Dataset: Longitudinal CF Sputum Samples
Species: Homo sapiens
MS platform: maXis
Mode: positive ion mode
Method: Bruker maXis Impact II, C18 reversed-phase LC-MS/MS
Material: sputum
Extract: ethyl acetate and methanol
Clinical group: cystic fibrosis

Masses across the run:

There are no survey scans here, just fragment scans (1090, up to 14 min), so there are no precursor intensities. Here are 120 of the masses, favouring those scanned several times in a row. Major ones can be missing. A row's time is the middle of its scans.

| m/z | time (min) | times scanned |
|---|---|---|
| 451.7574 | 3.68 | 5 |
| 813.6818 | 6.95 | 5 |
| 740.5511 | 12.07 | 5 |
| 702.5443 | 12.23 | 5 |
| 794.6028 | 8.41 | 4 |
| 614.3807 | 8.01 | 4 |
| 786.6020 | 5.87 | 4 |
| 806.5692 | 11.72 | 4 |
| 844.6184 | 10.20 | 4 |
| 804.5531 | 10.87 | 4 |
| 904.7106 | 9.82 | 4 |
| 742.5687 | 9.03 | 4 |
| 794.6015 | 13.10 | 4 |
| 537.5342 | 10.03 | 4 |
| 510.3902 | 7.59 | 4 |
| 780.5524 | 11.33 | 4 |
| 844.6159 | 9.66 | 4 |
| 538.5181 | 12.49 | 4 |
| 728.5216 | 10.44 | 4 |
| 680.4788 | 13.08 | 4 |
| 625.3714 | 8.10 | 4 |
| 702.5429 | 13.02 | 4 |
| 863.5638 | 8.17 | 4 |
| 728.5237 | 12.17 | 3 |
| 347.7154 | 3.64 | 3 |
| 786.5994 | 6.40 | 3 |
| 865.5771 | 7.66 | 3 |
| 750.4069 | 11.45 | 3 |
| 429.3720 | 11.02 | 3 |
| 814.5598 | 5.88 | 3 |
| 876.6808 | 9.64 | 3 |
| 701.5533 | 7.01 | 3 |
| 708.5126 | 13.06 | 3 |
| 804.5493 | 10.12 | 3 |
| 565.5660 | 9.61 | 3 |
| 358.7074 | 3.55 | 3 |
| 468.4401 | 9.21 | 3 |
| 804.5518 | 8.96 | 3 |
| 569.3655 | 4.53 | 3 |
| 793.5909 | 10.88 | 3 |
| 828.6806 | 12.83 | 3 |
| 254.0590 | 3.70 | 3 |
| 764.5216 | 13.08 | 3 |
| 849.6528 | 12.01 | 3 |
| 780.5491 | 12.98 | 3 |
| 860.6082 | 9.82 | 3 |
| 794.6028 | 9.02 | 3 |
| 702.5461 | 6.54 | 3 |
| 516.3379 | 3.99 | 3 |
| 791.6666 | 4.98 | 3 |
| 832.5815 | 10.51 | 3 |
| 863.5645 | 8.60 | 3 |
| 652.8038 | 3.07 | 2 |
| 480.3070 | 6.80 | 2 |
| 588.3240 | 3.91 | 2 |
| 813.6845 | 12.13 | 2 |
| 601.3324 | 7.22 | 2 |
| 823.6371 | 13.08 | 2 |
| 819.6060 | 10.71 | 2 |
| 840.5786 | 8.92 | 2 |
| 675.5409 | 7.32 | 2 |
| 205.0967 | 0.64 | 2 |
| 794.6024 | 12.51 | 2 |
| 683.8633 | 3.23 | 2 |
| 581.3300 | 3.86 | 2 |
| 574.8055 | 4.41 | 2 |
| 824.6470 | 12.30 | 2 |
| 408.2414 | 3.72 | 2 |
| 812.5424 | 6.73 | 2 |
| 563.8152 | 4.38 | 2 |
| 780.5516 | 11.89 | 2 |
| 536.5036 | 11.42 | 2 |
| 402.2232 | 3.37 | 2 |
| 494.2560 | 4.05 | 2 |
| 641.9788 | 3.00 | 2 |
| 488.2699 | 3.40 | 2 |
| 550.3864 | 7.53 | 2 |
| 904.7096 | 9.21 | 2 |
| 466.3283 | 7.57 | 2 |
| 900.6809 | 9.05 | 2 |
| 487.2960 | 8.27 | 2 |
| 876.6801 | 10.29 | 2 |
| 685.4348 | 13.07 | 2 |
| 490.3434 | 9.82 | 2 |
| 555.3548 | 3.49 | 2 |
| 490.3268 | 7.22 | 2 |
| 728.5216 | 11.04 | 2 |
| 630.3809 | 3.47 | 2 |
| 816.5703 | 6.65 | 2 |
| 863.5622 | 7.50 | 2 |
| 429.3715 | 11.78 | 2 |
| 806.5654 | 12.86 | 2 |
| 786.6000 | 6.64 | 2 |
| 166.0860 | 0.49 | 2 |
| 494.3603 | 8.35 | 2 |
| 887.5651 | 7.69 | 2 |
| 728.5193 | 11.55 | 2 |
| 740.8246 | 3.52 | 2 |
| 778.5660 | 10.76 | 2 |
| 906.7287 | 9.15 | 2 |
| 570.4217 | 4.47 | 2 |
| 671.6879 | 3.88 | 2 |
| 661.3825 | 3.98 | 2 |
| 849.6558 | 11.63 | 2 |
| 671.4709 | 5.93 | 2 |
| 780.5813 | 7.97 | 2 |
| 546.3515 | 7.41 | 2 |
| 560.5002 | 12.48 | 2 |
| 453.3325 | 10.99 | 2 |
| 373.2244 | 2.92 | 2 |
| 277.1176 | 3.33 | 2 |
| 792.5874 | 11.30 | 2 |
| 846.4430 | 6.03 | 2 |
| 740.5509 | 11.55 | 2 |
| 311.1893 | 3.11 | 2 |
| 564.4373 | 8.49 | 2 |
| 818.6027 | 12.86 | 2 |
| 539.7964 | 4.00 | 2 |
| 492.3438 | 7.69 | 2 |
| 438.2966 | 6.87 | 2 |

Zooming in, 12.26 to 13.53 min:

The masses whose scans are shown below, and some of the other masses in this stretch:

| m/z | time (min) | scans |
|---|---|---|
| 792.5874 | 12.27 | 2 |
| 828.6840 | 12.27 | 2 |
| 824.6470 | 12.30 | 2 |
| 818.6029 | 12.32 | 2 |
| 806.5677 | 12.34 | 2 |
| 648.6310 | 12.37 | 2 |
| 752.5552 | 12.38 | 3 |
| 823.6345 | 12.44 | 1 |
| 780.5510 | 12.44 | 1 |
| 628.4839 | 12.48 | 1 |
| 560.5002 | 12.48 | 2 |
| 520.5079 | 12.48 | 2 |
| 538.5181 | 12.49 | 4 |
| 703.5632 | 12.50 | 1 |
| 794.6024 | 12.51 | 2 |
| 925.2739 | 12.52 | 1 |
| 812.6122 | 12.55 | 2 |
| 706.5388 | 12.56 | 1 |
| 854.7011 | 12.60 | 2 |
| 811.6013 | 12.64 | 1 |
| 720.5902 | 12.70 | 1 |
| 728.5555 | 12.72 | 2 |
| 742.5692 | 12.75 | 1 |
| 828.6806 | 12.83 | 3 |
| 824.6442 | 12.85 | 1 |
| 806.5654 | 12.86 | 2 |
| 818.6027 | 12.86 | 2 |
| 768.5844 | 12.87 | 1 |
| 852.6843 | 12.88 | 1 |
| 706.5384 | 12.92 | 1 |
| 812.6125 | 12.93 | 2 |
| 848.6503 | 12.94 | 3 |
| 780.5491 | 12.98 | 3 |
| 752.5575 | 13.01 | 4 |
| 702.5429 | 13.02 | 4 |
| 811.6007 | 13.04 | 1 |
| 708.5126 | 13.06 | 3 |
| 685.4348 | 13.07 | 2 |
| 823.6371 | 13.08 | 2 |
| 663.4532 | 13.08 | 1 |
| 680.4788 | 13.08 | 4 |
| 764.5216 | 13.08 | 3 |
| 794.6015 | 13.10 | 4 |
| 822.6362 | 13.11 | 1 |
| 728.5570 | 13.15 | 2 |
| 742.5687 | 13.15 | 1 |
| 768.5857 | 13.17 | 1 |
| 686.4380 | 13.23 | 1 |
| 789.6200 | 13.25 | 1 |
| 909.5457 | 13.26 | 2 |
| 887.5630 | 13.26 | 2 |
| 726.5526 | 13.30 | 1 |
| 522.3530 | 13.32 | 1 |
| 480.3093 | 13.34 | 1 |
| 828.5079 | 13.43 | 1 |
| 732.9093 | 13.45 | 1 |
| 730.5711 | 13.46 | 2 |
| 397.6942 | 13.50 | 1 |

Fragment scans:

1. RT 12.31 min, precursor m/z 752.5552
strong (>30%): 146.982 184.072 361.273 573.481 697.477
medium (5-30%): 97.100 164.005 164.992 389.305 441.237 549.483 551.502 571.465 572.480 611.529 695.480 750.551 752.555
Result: Composition C43H79NO7P+; not identified further. This scan alone may not settle the call.

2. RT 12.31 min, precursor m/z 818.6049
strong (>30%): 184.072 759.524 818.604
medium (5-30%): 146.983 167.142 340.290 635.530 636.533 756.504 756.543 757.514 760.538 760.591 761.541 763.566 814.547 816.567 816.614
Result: Likely formula C48H84NO7P ([M+H]+, ion C48H85NO7P+). Likely class: Glycerophospholipids.
Peak formulas, by exact mass:
- 818.604 C48H85NO7P+ (precursor)
- 760.538 C45H77O7P+•
- 167.142 C11H19O+
- 146.983 C4H4O4P+

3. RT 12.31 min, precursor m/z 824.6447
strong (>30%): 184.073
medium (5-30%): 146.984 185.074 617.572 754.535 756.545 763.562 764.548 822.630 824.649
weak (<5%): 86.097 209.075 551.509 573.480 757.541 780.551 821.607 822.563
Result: Tentatively the lipid PC O-40:5 (C48H88NO7P, [M+H]+). The selected precursor is its M+2 isotope peak.

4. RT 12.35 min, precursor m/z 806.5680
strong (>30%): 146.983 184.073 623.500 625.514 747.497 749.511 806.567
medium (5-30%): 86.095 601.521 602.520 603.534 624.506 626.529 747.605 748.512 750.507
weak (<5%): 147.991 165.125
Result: Tentatively the lipid PC 38:6 (C46H80NO8P, [M+H]+).
Peak formulas, by exact mass:
- 806.567 C46H81NO8P+ (precursor)
- 750.507 C42H73NO8P+ loss of C4H8
- 749.511 C43H74O8P+ loss of C3H7N
- 626.529 C44H68NO+
- 625.514 C34H74O7P+ loss of C12H7NO
- 603.534 C39H71O4+
- 601.521 C42H67NO+•

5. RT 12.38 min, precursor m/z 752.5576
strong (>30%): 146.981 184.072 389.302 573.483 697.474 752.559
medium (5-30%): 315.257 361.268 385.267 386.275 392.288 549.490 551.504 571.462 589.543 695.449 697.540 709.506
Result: Best ion formula, uncertain: C43H79NO7P+. This scan alone may not settle the call.

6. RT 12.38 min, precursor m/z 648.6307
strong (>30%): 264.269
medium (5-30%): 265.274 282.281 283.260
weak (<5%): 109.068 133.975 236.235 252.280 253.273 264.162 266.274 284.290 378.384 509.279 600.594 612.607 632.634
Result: Likely formula C42H81NO3 ([M+H]+, ion C42H82NO3+). This scan alone may not settle the call.
Peak formulas, by exact mass:
- 264.269 C18H34N+

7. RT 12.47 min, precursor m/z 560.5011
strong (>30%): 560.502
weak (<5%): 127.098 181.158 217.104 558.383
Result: Tentatively the lipid Cer 34:1;O2 (C34H67NO3, [M+Na]+). Another ion of the same compound would help confirm this.
Peak formulas, by exact mass:
- 560.502 C34H67NNaO3+ (precursor)
- 181.158 C12H21O+

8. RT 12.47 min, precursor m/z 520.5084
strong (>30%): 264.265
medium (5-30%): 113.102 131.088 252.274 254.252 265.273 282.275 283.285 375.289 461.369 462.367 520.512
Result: Composition C34H66NO2+; not identified further. This scan alone may not settle the call. Much of the strong signal is not assigned to this ion.

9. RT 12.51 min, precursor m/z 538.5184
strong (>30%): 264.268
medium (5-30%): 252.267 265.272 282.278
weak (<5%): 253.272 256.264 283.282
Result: Appears at about the same time as scan 7, and together they fit one molecule, C34H67NO3, as [M+Na]+ there and [M+H]+ here. Level 3: Cer 18:1;O2/16:0 | C34H67NO3 | [M+H]+.
Peak formulas, by exact mass:
- 282.278 C18H36NO+
- 264.268 C18H34N+
- 252.267 C17H34N+

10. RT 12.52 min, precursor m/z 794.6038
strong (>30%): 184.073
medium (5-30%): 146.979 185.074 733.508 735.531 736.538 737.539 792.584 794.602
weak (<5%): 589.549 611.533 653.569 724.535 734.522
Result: Tentatively the lipid PC O-38:5 (C46H84NO7P, [M+H]+). This scan alone may not settle the call.
Peak formulas, by exact mass:
- 794.602 C46H85NO7P+ (precursor)
- 735.531 C43H76O7P+ loss of C3H9N

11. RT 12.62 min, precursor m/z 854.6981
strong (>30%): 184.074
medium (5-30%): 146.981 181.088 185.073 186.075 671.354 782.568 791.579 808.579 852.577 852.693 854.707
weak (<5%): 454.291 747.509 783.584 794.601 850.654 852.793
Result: Best ion formula, uncertain: C50H97NO7P+.

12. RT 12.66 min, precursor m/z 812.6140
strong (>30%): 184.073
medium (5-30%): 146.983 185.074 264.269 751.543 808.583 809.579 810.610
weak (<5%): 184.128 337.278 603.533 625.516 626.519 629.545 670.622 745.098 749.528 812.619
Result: Likely formula C46H86NO8P ([M+H]+, ion C46H87NO8P+).
Peak formulas, by exact mass:
- 812.619 C46H87NO8P+ (precursor)
- 625.516 C34H74O7P+ loss of C12H13NO
- 264.269 C18H34N+

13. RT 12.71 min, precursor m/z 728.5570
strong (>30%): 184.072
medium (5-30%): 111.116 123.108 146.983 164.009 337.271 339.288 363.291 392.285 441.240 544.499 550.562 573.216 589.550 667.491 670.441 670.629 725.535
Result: Best ion formula, uncertain: C41H79NO7P+.
Peak formulas, by exact mass:
- 363.291 C26H37N+•
- 339.288 C21H39O3+
- 111.116 C8H15+

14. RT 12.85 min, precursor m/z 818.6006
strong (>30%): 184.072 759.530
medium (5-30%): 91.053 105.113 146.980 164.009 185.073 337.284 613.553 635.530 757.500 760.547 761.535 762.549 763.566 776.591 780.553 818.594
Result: Probably PC O-40:7, C48H84NO7P, as [M+H]+. This scan alone may not settle the call.
Peak formulas, by exact mass:
- 776.591 C46H83NO6P+ loss of C2H2O
- 763.566 C48H78NO4P+•
- 759.530 C45H76O7P+ loss of C3H9N
- 613.553 C41H73O3+
- 91.053 C7H7+

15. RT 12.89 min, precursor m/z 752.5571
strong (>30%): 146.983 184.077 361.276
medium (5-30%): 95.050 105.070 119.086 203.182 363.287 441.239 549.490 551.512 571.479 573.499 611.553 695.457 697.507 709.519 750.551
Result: Best ion formula, uncertain: C43H79NO7P+.

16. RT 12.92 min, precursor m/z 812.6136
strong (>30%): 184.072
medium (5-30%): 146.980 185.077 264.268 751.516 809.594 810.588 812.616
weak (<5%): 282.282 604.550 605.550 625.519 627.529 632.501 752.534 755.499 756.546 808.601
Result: Likely formula C46H86NO8P ([M+H]+, ion C46H87NO8P+).
Peak formulas, by exact mass:
- 812.616 C46H87NO8P+ (precursor)
- 605.550 C39H73O4+
- 264.268 C18H34N+

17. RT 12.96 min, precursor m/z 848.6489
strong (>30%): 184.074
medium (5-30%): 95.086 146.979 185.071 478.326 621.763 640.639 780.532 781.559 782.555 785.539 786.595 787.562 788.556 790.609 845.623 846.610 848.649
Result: Best ion formula, uncertain: C50H91NO7P+. This scan alone may not settle the call.

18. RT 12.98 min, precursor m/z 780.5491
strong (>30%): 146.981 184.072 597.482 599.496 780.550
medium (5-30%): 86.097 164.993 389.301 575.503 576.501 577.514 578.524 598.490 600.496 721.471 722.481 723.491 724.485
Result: Best ion formula, uncertain: C42H80NNaO8P+.
Peak formulas, by exact mass:
- 780.550 C42H80NNaO8P+ (precursor)
- 724.485 C38H72NNaO8P+ loss of C4H8
- 723.491 C39H73NaO8P+ loss of C3H7N
- 722.481 C39H72NaO8P+•
- 598.490 C33H70NNaO4P+ loss of C9H10O4
- 577.514 C35H70NaO4+
- 575.503 C37H67O4+
- 389.301 C23H42NaO3+
- 164.993 C2H7NaO5P+
- 146.981 C2H5NaO4P+
- 86.097 C5H12N+

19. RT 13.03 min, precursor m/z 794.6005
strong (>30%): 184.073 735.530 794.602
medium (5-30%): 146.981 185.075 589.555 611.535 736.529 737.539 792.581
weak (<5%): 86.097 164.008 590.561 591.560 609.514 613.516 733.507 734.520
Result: Tentatively the lipid PC O-38:5 (C46H84NO7P, [M+H]+). This scan alone may not settle the call.
Peak formulas, by exact mass:
- 794.602 C46H85NO7P+ (precursor)
- 735.530 C43H76O7P+ loss of C3H9N
- 589.555 C39H73O3+

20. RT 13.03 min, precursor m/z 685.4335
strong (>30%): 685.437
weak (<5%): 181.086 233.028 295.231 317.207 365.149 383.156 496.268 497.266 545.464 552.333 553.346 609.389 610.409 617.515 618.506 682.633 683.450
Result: Composition C42H63NaO4P+; not identified further. Another ion of the same compound would help confirm this.

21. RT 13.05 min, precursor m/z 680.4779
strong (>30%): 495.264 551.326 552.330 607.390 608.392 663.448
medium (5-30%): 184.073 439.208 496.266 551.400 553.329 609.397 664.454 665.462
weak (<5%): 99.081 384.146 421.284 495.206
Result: Tentatively Tris(2,4-di-tert-butylphenyl)phosphate, CC(C)(C)c1ccc(OP(=O)(Oc2ccc(C(C)(C)C)cc2C(C)(C)C)Oc2ccc(C(C)(C)C)cc2C(C)(C)C)c(C(C)(C)C)c1 (C42H63O4P, [M+NH4]+).
Peak formulas, by exact mass:
- 607.390 C38H56O4P+ loss of C4H11N
- 551.326 C34H48O4P+ loss of C8H19N
- 495.264 C30H40O4P+ loss of C12H27N
Candidates for C42H63O4P [M+NH4]+, with the chance of each:
- Tris(2,4-di-tert-butylphenyl)phosphate, CC(C)(C)c1ccc(OP(=O)(Oc2ccc(C(C)(C)C)cc2C(C)(C)C)Oc2ccc(C(C)(C)C)cc2C(C)(C)C)c(C(C)(C)C)c1, p=0.63
- something else, p=0.37

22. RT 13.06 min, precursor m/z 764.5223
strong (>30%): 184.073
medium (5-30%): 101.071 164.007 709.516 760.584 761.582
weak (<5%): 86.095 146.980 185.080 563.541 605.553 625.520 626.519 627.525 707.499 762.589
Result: Best ion formula, uncertain: C43H75NO8P+.
Peak formulas, by exact mass:
- 709.516 C41H74O7P+ loss of C2HNO
- 707.499 C41H72O7P+ loss of C2H3NO
- 625.520 C41H69O4+ loss of C2H6NO4P
- 185.080 C9H13O4+

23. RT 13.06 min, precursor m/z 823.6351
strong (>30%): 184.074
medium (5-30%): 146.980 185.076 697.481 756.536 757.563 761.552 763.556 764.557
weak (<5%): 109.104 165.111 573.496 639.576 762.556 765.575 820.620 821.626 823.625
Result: Probably PC O-40:5, C48H88NO7P, as [M+H]+. The selected precursor is its M+1 isotope peak.

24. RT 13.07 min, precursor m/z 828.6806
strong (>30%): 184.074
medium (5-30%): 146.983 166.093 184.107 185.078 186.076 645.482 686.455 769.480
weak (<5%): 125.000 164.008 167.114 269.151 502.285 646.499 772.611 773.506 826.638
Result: Best ion formula, uncertain: C48H95NO7P+.

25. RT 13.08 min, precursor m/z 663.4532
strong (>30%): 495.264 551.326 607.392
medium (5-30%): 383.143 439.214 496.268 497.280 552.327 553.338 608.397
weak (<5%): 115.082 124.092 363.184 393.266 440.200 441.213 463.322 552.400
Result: Elutes with scan 21, and together they fit one molecule, C42H63O4P, as [M+NH4]+ there and [M+H]+ here. Likely Tris(2,4-di-tert-butylphenyl)phosphate, CC(C)(C)c1ccc(OP(=O)(Oc2ccc(C(C)(C)C)cc2C(C)(C)C)Oc2ccc(C(C)(C)C)cc2C(C)(C)C)c(C(C)(C)C)c1 (C42H63O4P, [M+H]+). Likely class: Organic phosphoric acids and derivatives.
Peak formulas, by exact mass:
- 608.397 C38H57O4P+•
- 607.392 C38H56O4P+ loss of C4H8
- 551.326 C34H48O4P+ loss of C8H16
- 497.280 C30H42O4P+ loss of C12H22
- 495.264 C30H40O4P+ loss of C12H24
Candidates for C42H63O4P [M+H]+, with the chance of each:
- Tris(2,4-di-tert-butylphenyl)phosphate, CC(C)(C)c1ccc(OP(=O)(Oc2ccc(C(C)(C)C)cc2C(C)(C)C)Oc2ccc(C(C)(C)C)cc2C(C)(C)C)c(C(C)(C)C)c1, p=0.84
- something else, p=0.16

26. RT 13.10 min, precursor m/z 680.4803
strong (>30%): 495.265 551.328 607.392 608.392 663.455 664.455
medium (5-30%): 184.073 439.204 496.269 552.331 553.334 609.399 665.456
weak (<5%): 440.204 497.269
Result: Comes out with scan 25, and the two masses fit one molecule, C42H63O4P, as [M+H]+ there and [M+NH4]+ here. Tentatively Tris(2,4-di-tert-butylphenyl)phosphate, CC(C)(C)c1ccc(OP(=O)(Oc2ccc(C(C)(C)C)cc2C(C)(C)C)Oc2ccc(C(C)(C)C)cc2C(C)(C)C)c(C(C)(C)C)c1 (C42H63O4P, [M+NH4]+).
Peak formulas, by exact mass:
- 607.392 C38H56O4P+ loss of C4H11N
- 551.328 C34H48O4P+ loss of C8H19N
- 495.265 C30H40O4P+ loss of C12H27N
- 439.204 C26H32O4P+
Candidates for C42H63O4P [M+NH4]+, with the chance of each:
- Tris(2,4-di-tert-butylphenyl)phosphate, CC(C)(C)c1ccc(OP(=O)(Oc2ccc(C(C)(C)C)cc2C(C)(C)C)Oc2ccc(C(C)(C)C)cc2C(C)(C)C)c(C(C)(C)C)c1, p=0.63
- something else, p=0.37

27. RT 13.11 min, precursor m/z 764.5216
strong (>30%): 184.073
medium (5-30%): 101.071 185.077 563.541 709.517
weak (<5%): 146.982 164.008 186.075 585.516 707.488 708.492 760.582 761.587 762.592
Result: Best ion formula, uncertain: C43H75NO8P+.
Peak formulas, by exact mass:
- 709.517 C41H74O7P+ loss of C2HNO

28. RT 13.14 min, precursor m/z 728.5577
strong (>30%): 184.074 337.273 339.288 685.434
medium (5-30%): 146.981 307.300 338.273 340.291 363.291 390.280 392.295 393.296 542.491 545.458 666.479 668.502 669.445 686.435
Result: Best ion formula, uncertain: C41H79NO7P+.
Peak formulas, by exact mass:
- 668.502 C38H71NO6P+ loss of C3H8O
- 542.491 C36H64NO2+
- 392.295 C27H38NO+
- 390.280 C27H36NO+
- 339.288 C21H39O3+
- 337.273 C21H37O3+
- 307.300 C21H39O+

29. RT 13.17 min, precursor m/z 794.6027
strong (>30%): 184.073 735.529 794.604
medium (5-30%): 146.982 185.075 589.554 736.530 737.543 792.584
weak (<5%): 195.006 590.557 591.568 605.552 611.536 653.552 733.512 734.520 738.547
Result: Probably PC O-38:5, C46H84NO7P, as [M+H]+. This scan alone may not settle the call.
Peak formulas, by exact mass:
- 794.604 C46H85NO7P+ (precursor)
- 737.543 C43H78O7P+ loss of C3H7N
- 735.529 C43H76O7P+ loss of C3H9N
- 611.536 C41H71O3+ loss of C5H14NO4P
- 591.568 C39H75O3+
- 589.554 C39H73O3+

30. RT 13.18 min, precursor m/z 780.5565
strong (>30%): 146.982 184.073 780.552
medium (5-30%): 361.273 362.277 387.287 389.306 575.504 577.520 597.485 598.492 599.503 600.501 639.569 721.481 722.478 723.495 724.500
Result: Tentatively the lipid PC 36:5 (C44H78NO8P, [M+H]+). This scan alone may not settle the call.
Peak formulas, by exact mass:
- 780.552 C44H79NO8P+ (precursor)
- 723.495 C41H72O8P+ loss of C3H7N
- 721.481 C41H70O8P+ loss of C3H9N
- 639.569 C43H75O3+ loss of CH4NO5P
- 599.503 C39H67O4+ loss of C5H12NO4P
- 598.492 C35H69NO4P+ loss of C9H10O4
- 389.306 C28H39N+•
- 387.287 C25H39O3+
- 361.273 C23H37O3+

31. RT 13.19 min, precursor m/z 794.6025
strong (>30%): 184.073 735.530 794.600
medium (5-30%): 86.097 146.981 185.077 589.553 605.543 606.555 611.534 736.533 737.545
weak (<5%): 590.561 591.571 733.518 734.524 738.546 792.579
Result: Probably PC O-38:5, C46H84NO7P, as [M+H]+. This scan alone may not settle the call.
Peak formulas, by exact mass:
- 794.600 C46H85NO7P+ (precursor)
- 737.545 C43H78O7P+ loss of C3H7N
- 735.530 C43H76O7P+ loss of C3H9N
- 606.555 C35H77NO4P+ loss of C11H8O3
- 589.553 C39H73O3+

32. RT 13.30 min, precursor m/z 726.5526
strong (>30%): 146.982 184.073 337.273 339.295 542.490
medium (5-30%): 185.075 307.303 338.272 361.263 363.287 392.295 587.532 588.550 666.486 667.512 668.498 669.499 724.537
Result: Not annotated.

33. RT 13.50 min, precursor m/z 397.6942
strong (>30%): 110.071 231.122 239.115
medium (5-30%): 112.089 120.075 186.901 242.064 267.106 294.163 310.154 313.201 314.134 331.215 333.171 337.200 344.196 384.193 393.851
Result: Fragments with one fitting formula: 110.071 C5H8N3+. Commonly read as 110.071 (histidine immonium), though other structures fit.

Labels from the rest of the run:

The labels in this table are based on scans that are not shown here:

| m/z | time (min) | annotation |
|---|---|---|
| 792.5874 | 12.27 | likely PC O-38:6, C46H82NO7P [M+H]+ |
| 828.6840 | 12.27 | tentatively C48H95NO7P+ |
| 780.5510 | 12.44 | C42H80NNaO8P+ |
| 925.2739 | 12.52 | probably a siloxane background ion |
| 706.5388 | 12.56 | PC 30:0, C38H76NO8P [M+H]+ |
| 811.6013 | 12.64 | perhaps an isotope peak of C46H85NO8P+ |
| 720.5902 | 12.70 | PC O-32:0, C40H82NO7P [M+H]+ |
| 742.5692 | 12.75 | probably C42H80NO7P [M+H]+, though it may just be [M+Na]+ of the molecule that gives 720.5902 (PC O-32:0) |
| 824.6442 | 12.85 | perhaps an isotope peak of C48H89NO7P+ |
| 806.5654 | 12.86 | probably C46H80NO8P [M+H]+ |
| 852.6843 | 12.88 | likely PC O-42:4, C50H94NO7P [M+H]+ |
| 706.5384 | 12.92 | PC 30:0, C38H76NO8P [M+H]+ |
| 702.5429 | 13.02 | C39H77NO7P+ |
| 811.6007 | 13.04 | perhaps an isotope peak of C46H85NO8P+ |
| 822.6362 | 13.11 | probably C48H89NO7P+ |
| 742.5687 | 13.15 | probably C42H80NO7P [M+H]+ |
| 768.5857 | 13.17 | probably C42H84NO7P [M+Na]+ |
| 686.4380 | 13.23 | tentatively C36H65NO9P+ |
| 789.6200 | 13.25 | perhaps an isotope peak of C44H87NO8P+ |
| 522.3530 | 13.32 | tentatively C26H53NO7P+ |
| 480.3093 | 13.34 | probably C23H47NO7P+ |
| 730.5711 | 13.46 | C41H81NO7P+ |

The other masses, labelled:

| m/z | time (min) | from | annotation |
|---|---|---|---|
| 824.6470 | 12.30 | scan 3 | perhaps an isotope peak of C48H89NO7P+ |
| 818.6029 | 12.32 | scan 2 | probably C48H84NO7P [M+H]+ |
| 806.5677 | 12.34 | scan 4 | tentatively PC 38:6, C46H80NO8P [M+H]+ |
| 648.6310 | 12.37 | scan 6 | probably C42H81NO3 [M+H]+ |
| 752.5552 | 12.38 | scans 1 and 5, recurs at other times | probably C43H79NO7P+ (perhaps background, or a peak's tail) |
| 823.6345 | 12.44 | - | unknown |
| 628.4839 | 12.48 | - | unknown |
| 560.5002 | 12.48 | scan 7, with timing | probably [M+Na]+ of the molecule that gives 538.5181 (Cer 18:1;O2/16:0) |
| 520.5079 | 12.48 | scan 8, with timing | probably [M+H-H2O]+ of the molecule that gives 538.5181 (Cer 18:1;O2/16:0) |
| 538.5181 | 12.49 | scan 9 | Cer 18:1;O2/16:0, C34H67NO3 [M+H]+ |
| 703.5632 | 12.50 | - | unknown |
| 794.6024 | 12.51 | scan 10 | tentatively PC O-38:5, C46H84NO7P [M+H]+ |
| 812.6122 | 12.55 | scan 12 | probably C46H86NO8P [M+H]+ |
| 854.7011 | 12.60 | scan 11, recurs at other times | tentatively C50H97NO7P+ (perhaps background, or a peak's tail) |
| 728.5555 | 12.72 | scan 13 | tentatively C41H79NO7P+ |
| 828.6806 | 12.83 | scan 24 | tentatively C48H95NO7P+ |
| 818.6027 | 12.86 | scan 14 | likely PC O-40:7, C48H84NO7P [M+H]+ |
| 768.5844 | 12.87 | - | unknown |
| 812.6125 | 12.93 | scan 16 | probably C46H86NO8P [M+H]+ |
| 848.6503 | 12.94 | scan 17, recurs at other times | tentatively C50H91NO7P+ (perhaps background, or a peak's tail) |
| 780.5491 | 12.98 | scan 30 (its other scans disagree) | tentatively PC 36:5, C44H78NO8P [M+H]+ |
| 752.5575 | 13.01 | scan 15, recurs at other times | tentatively C43H79NO7P+ (perhaps background, or a peak's tail) |
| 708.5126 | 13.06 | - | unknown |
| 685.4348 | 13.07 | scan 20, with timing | probably [M+Na]+ of the molecule that gives 663.4532 (likely Tris(2,4-di-tert-butylphenyl)phosphate), usually a lab contaminant |
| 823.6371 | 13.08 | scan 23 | perhaps an isotope peak of C48H89NO7P+ |
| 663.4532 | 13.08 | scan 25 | likely Tris(2,4-di-tert-butylphenyl)phosphate, C42H63O4P [M+H]+, usually a lab contaminant |
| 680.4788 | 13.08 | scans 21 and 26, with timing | probably [M+NH4]+ of the molecule that gives 663.4532 (likely Tris(2,4-di-tert-butylphenyl)phosphate), usually a lab contaminant |
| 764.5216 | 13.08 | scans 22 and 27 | tentatively C43H75NO8P+ |
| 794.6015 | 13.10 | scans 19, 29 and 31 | likely PC O-38:5, C46H84NO7P [M+H]+ |
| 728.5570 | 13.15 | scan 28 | tentatively C41H79NO7P+ |
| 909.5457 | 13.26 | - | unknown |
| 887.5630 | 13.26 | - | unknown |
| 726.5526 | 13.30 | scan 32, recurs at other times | unknown (perhaps background, or a peak's tail) |
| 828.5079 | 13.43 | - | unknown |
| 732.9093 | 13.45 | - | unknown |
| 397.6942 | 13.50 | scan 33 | unknown |

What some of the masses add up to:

- At 12.49 min, 3 masses probably come from one molecule, Cer 18:1;O2/16:0 (C34H67NO3): 538.5181 [M+H]+, 560.5002 [M+Na]+ and 520.5079 [M+H-H2O]+.
- At 13.08 min, 3 masses probably come from one molecule, likely Tris(2,4-di-tert-butylphenyl)phosphate (C42H63O4P), usually a lab contaminant: 663.4532 [M+H]+, 685.4348 [M+Na]+ and 680.4788 [M+NH4]+.